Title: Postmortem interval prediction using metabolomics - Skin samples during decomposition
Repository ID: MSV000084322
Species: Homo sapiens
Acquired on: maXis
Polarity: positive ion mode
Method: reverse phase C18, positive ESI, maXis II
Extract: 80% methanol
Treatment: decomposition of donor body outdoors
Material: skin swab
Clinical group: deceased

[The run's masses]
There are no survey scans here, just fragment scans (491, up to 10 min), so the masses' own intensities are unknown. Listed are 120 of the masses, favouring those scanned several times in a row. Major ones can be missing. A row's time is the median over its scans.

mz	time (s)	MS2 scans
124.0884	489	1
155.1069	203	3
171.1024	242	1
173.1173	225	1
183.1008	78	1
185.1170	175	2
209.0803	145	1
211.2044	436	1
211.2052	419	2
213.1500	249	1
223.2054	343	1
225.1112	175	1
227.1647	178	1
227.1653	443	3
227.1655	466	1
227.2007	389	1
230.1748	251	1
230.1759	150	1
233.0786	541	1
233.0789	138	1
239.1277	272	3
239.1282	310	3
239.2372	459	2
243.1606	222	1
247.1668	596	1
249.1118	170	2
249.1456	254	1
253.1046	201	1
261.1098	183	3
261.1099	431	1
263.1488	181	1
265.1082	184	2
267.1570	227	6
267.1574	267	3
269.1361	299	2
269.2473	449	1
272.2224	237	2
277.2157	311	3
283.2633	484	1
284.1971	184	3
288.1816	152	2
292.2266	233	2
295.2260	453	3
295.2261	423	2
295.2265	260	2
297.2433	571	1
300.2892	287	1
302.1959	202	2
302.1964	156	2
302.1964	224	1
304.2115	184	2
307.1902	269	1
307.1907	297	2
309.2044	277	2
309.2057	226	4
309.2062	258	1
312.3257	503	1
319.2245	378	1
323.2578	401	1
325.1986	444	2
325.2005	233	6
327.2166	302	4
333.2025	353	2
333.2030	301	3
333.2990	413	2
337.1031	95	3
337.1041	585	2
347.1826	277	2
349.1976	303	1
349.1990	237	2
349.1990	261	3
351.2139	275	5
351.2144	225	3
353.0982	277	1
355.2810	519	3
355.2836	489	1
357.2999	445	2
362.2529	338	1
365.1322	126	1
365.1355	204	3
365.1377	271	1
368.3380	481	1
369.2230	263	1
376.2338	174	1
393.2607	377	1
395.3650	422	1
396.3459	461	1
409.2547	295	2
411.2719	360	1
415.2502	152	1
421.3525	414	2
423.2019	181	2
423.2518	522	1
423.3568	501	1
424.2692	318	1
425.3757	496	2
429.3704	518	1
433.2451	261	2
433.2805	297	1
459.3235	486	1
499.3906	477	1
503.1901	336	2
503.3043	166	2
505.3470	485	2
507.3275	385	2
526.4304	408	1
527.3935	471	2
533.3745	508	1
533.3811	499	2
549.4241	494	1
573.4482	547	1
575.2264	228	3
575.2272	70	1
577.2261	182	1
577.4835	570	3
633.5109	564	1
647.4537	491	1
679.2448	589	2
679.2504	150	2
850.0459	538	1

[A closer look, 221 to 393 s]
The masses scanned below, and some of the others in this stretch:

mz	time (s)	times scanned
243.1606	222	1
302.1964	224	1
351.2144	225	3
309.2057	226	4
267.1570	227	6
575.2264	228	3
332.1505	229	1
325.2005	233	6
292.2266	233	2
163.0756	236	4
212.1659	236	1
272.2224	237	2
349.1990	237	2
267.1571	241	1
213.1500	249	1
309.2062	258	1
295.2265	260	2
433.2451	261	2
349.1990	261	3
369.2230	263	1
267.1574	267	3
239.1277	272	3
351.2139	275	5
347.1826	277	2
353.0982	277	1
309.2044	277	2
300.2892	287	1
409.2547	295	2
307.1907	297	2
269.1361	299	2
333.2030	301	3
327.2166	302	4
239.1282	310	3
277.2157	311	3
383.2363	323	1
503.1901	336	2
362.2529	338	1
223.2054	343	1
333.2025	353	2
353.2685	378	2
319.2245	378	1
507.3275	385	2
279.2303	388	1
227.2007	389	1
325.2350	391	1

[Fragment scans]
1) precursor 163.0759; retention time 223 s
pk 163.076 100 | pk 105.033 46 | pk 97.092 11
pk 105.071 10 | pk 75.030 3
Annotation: Ion formula probably C10H11O2+.
Fragment ions: 105.033 C7H5O+ (C3H6O lost); 105.071 C8H9+ (C2H2O2 lost); 163.076 C10H11O2+ precursor
Ranked candidates for C10H10O2 [M+H]+: Benzoylacetone, CC(=O)CC(=O)c1ccccc1 (25%); 3-methyl-4H-chromen-5-ol, CC1=COc2cccc(O)c2C1 (13%); Allyl benzoate, C=CCOC(=O)c1ccccc1 (7%); not listed (55%)

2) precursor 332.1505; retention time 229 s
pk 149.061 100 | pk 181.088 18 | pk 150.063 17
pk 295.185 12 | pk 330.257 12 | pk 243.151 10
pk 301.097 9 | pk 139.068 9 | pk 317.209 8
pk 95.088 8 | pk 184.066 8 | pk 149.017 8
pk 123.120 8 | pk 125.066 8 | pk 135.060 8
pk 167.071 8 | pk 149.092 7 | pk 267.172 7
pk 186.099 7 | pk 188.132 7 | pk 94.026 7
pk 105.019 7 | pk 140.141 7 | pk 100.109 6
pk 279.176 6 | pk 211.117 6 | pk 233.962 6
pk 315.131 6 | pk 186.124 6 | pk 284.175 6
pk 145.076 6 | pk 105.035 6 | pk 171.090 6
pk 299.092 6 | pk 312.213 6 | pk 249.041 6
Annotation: Ion formula C18H22NO5+; adduct and structure open. A better scan would help confirm this.
Fragment ions: 105.019 C3H5O4+; 105.035 C7H5O+; 149.061 C9H9O2+; 167.071 C9H11O3+; 181.088 C10H13O3+

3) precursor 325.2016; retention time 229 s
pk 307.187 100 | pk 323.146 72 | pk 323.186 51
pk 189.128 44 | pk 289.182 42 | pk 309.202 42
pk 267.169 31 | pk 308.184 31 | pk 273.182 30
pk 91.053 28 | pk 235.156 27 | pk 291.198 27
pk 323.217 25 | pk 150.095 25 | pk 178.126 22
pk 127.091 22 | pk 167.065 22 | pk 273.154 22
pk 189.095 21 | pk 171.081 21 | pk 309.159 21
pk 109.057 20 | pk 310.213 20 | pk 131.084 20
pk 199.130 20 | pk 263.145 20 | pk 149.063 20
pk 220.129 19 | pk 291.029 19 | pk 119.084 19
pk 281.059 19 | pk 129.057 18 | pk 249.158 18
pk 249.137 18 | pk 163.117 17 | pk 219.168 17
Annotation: Ion formula probably C18H29O5+. A better scan would help confirm this. Some main peaks are unassigned, so the spectrum may be mixed.

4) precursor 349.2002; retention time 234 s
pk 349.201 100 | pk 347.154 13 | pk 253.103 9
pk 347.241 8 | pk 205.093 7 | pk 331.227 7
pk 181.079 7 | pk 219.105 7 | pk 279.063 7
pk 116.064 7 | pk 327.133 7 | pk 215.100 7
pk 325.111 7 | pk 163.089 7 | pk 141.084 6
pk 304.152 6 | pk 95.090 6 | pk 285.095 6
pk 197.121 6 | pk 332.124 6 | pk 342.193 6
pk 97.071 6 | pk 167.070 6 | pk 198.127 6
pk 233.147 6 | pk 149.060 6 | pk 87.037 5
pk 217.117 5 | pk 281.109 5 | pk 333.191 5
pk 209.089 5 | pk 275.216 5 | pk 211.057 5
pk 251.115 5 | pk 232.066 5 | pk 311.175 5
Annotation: Ion formula probably C18H30NaO5+. Another ion of the same compound would help confirm this.

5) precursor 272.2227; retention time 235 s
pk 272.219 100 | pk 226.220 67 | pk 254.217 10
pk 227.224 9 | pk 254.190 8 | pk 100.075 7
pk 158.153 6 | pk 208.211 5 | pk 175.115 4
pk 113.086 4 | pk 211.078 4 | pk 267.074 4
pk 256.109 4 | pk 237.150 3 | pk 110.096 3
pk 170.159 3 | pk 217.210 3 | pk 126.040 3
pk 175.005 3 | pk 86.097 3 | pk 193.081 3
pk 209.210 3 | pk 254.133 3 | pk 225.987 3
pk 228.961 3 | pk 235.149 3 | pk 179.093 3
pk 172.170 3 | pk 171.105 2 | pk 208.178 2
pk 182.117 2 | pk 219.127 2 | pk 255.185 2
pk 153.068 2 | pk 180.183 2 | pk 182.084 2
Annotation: Ion C15H30NO3+, likely [M+H]+ of C15H29NO3; structure open.

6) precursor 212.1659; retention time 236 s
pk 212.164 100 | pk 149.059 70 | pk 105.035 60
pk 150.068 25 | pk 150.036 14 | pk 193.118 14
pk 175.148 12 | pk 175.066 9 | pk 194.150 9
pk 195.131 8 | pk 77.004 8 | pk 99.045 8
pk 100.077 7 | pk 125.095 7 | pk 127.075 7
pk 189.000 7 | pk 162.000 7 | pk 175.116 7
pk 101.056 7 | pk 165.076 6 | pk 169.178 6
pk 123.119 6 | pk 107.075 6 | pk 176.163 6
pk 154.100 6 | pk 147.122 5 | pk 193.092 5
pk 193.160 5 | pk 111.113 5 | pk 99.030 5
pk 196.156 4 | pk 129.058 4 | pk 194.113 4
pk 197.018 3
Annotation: Ion formula probably C12H22NO2+. A better scan would help confirm this.

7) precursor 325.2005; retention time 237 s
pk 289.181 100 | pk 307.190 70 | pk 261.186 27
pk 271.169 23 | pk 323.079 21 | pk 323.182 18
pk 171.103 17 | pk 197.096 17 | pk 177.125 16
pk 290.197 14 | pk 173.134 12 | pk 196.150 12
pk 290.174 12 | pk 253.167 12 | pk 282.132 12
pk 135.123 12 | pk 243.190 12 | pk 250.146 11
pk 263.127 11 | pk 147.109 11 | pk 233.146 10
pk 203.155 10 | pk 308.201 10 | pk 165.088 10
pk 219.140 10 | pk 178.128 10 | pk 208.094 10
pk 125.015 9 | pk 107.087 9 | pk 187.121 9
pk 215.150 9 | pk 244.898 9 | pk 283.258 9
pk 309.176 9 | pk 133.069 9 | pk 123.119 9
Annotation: Ion formula C18H29O5+; adduct and structure open.
Fragment ions: 107.087 C8H11+; 171.103 C9H15O3+; 173.134 C13H17+; 219.140 C14H19O2+; 261.186 C17H25O2+ (CH2O2 + H2O lost); 263.127 C15H19O4+; 271.169 C18H23O2+ (3 H2O lost); 289.181 C18H25O3+ (2 H2O lost); 307.190 C18H27O4+ (H2O lost)

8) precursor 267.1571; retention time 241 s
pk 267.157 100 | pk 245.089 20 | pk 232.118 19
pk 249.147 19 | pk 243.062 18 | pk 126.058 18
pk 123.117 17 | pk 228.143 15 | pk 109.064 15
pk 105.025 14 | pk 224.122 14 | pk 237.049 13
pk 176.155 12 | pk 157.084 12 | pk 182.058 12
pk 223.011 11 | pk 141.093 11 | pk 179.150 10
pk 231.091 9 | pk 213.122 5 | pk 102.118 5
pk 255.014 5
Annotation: Ion formula probably C15H23O4+. A better scan would help confirm this.

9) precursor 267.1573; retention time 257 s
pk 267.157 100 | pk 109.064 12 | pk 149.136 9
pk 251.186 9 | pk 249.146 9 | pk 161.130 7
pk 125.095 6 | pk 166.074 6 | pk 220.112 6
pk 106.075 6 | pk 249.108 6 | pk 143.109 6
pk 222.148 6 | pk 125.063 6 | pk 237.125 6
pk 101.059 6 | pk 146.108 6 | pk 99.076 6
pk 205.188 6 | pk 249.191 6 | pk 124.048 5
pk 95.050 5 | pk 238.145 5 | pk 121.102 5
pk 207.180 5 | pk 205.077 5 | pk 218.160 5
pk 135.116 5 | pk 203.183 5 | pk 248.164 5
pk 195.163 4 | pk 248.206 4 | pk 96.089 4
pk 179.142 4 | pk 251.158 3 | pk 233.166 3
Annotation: Ion formula probably C15H23O4+. A better scan would help confirm this.

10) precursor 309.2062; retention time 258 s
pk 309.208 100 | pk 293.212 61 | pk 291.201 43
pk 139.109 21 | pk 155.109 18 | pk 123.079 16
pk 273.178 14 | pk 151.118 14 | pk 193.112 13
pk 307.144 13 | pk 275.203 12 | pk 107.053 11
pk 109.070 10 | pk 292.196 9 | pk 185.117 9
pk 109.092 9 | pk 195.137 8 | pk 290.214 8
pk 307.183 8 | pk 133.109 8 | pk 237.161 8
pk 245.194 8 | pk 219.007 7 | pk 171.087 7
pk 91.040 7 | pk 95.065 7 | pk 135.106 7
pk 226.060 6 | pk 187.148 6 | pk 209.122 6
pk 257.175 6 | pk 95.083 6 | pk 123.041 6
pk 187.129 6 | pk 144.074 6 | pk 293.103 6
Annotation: Ion formula probably C18H29O4+.

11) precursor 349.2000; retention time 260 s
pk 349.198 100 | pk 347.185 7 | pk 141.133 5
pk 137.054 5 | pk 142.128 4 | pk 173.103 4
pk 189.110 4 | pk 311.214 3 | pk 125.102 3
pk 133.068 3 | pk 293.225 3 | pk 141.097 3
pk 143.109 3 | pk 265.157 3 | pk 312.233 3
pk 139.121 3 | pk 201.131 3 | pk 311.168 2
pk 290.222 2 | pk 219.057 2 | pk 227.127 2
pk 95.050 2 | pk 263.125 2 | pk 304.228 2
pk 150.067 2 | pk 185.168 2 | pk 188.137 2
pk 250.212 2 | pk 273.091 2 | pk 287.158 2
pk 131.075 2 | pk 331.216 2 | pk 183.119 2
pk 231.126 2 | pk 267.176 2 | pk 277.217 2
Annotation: Ion formula probably C18H30NaO5+. Another ion of the same compound would help confirm this.

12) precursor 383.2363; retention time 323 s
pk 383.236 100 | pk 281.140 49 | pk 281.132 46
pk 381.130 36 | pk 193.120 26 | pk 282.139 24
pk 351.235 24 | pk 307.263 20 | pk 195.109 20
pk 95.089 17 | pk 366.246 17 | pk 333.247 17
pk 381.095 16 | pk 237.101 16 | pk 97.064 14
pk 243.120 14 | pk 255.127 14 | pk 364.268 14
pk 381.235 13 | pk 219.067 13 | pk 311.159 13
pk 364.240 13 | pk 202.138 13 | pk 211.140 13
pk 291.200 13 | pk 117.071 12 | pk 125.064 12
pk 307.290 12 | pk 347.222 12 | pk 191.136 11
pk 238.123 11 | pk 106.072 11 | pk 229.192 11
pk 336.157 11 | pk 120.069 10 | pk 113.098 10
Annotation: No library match. No formula scored well. Fragments with one fitting formula: 117.071 C9H9+, 113.098 C7H13O+.

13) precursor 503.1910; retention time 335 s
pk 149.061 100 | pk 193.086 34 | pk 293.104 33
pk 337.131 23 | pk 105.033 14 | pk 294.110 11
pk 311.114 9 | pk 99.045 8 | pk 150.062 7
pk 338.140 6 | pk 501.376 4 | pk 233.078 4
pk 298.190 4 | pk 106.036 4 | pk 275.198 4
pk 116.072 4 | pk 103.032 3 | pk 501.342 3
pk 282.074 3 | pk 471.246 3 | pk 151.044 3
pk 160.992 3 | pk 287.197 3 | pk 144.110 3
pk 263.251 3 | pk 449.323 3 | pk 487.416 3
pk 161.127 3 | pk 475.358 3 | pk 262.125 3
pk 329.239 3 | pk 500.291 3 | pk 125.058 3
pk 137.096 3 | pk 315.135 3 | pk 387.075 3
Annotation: Ion C26H31O10+, likely [M+H]+ of C26H30O10; structure open.
Fragment ions: 99.045 C5H7O2+; 105.033 C7H5O+; 149.061 C9H9O2+; 193.086 C11H13O3+; 293.104 C15H17O6+; 311.114 C15H19O7+; 337.131 C17H21O7+
Ranked candidates for C26H30O10 [M+H]+: O=C(CCC(=O)OCCOCCOC(=O)c1ccccc1)OCCOCCOC(=O)c1ccccc1 (in silico) (22%); not listed (78%)

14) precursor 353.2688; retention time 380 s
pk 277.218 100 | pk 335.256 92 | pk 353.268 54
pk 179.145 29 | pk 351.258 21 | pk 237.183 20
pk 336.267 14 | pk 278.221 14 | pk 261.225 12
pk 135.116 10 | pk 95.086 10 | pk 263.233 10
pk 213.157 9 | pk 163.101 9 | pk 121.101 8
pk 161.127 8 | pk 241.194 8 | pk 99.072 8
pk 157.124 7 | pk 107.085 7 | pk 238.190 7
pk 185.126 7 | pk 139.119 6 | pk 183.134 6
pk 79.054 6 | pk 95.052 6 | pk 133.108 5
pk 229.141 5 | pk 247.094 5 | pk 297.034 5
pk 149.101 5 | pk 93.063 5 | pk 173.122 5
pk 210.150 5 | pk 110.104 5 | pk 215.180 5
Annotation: Ion formula probably C21H37O4+.
Fragment ions: 79.054 C6H7+; 95.086 C7H11+; 107.085 C8H11+; 121.101 C9H13+; 135.116 C10H15+; 157.124 C9H17O2+; 229.141 C12H21O4+; 237.183 C15H25O2+; 241.194 C18H25+; 277.218 C18H29O2+ (C3H8O2 lost); 335.256 C21H35O3+ (H2O lost); 353.268 C21H37O4+ precursor

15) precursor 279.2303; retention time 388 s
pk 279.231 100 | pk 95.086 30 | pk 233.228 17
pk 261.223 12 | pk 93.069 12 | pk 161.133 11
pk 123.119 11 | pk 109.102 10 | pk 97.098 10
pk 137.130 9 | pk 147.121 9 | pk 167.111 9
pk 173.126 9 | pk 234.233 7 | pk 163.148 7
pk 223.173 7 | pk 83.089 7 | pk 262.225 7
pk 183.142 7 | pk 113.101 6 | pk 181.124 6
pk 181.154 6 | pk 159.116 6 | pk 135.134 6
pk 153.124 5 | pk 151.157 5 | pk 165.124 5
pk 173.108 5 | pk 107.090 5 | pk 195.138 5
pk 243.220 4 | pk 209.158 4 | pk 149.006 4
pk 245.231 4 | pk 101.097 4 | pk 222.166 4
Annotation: Ion formula C18H31O2+; adduct and structure open.

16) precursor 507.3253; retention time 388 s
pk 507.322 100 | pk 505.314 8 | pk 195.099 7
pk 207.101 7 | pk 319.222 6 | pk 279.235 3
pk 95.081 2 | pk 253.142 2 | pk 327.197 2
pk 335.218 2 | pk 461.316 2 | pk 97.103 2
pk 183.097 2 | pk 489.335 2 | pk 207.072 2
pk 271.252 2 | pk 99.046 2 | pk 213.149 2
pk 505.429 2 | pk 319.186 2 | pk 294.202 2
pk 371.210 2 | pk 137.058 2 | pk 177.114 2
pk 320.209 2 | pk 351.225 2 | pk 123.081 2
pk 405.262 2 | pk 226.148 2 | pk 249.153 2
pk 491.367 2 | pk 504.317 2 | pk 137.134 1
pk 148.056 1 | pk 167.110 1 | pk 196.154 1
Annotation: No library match. No formula scored well. Fragments with one fitting formula: 137.134 C10H17+, 97.103 C7H13+.

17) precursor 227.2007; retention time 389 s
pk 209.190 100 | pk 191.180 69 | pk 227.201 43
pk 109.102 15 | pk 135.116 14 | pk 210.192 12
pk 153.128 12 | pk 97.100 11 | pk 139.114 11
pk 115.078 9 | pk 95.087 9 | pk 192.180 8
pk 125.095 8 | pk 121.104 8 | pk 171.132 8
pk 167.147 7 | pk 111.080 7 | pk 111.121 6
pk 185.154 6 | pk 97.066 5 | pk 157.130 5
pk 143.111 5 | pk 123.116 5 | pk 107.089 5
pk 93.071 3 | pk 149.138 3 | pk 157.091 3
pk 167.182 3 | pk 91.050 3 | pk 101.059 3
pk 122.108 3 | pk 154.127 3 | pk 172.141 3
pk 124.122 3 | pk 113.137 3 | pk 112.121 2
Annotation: Tentatively delta-Tetradecalactone, CCCCCCCCCC1CCCC(=O)O1 or a related isomer (C14H26O2, [M+H]+).
Fragment ions: 95.087 C7H11+; 97.066 C6H9O+; 97.100 C7H13+; 109.102 C8H13+; 111.080 C7H11O+; 123.116 C9H15+; 125.095 C8H13O+; 153.128 C10H17O+ (C4H10O lost); 185.154 C11H21O2+ (C3H6 lost); 191.180 C14H23+ (2 H2O lost); 209.190 C14H25O+ (H2O lost); 227.201 C14H27O2+ precursor
Ranked candidates for C14H26O2 [M+H]+: delta-Tetradecalactone, CCCCCCCCCC1CCCC(=O)O1 (29%); gamma-Tetradecalactone, CCCCCCCCCCC1CCC(=O)O1 (7%); 8-heptyloxocan-2-one, CCCCCCCC1CCCCCC(=O)O1 (4%); not listed (60%)

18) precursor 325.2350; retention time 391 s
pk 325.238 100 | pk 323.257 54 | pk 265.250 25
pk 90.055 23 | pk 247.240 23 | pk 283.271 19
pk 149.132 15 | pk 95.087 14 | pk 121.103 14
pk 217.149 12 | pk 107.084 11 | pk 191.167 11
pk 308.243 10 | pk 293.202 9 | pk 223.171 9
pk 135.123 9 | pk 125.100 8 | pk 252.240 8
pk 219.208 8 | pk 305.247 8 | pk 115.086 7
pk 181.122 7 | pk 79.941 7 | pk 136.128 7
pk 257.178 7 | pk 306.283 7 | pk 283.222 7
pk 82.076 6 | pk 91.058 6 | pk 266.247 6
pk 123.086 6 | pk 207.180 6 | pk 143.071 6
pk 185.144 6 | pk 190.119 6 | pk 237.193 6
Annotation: Ion formula C17H34NaO4+; adduct and structure open. Another ion of the same compound would help confirm this.

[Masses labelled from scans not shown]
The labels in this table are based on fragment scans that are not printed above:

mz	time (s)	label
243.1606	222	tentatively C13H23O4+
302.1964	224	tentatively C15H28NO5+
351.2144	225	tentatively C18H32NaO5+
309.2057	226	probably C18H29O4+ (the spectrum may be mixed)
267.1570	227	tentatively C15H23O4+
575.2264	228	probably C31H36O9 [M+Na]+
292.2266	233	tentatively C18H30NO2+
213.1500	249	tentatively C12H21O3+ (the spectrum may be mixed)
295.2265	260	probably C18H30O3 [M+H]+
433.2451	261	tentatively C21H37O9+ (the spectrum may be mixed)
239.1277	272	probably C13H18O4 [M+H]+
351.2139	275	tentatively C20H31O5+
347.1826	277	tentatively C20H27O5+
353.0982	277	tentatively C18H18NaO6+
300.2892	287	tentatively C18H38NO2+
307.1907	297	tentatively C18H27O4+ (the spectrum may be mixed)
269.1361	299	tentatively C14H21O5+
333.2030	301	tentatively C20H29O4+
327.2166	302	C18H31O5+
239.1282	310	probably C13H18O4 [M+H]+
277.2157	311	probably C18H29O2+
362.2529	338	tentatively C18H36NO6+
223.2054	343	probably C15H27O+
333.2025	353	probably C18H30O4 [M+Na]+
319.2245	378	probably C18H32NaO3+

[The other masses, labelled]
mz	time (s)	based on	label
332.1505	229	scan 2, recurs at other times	probably C18H22NO5+ (perhaps background, or a peak's tail)
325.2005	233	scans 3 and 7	tentatively C18H29O5+ (the spectrum may be mixed)
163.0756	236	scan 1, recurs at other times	tentatively C10H11O2+ (perhaps background, or a peak's tail)
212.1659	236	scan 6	tentatively C12H22NO2+
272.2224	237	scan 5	probably C15H29NO3 [M+H]+
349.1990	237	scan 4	tentatively C18H30NaO5+
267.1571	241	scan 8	tentatively C15H23O4+
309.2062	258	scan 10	tentatively C18H29O4+
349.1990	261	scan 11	tentatively C18H30NaO5+
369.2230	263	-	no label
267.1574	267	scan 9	tentatively C15H23O4+
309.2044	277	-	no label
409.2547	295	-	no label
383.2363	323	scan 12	no label
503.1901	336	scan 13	probably C26H30O10 [M+H]+
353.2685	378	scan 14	tentatively C21H37O4+
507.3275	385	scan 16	no label
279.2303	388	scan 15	probably C18H31O2+
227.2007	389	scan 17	tentatively delta-Tetradecalactone or an isomer, C14H26O2 [M+H]+
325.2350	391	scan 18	probably C17H34NaO4+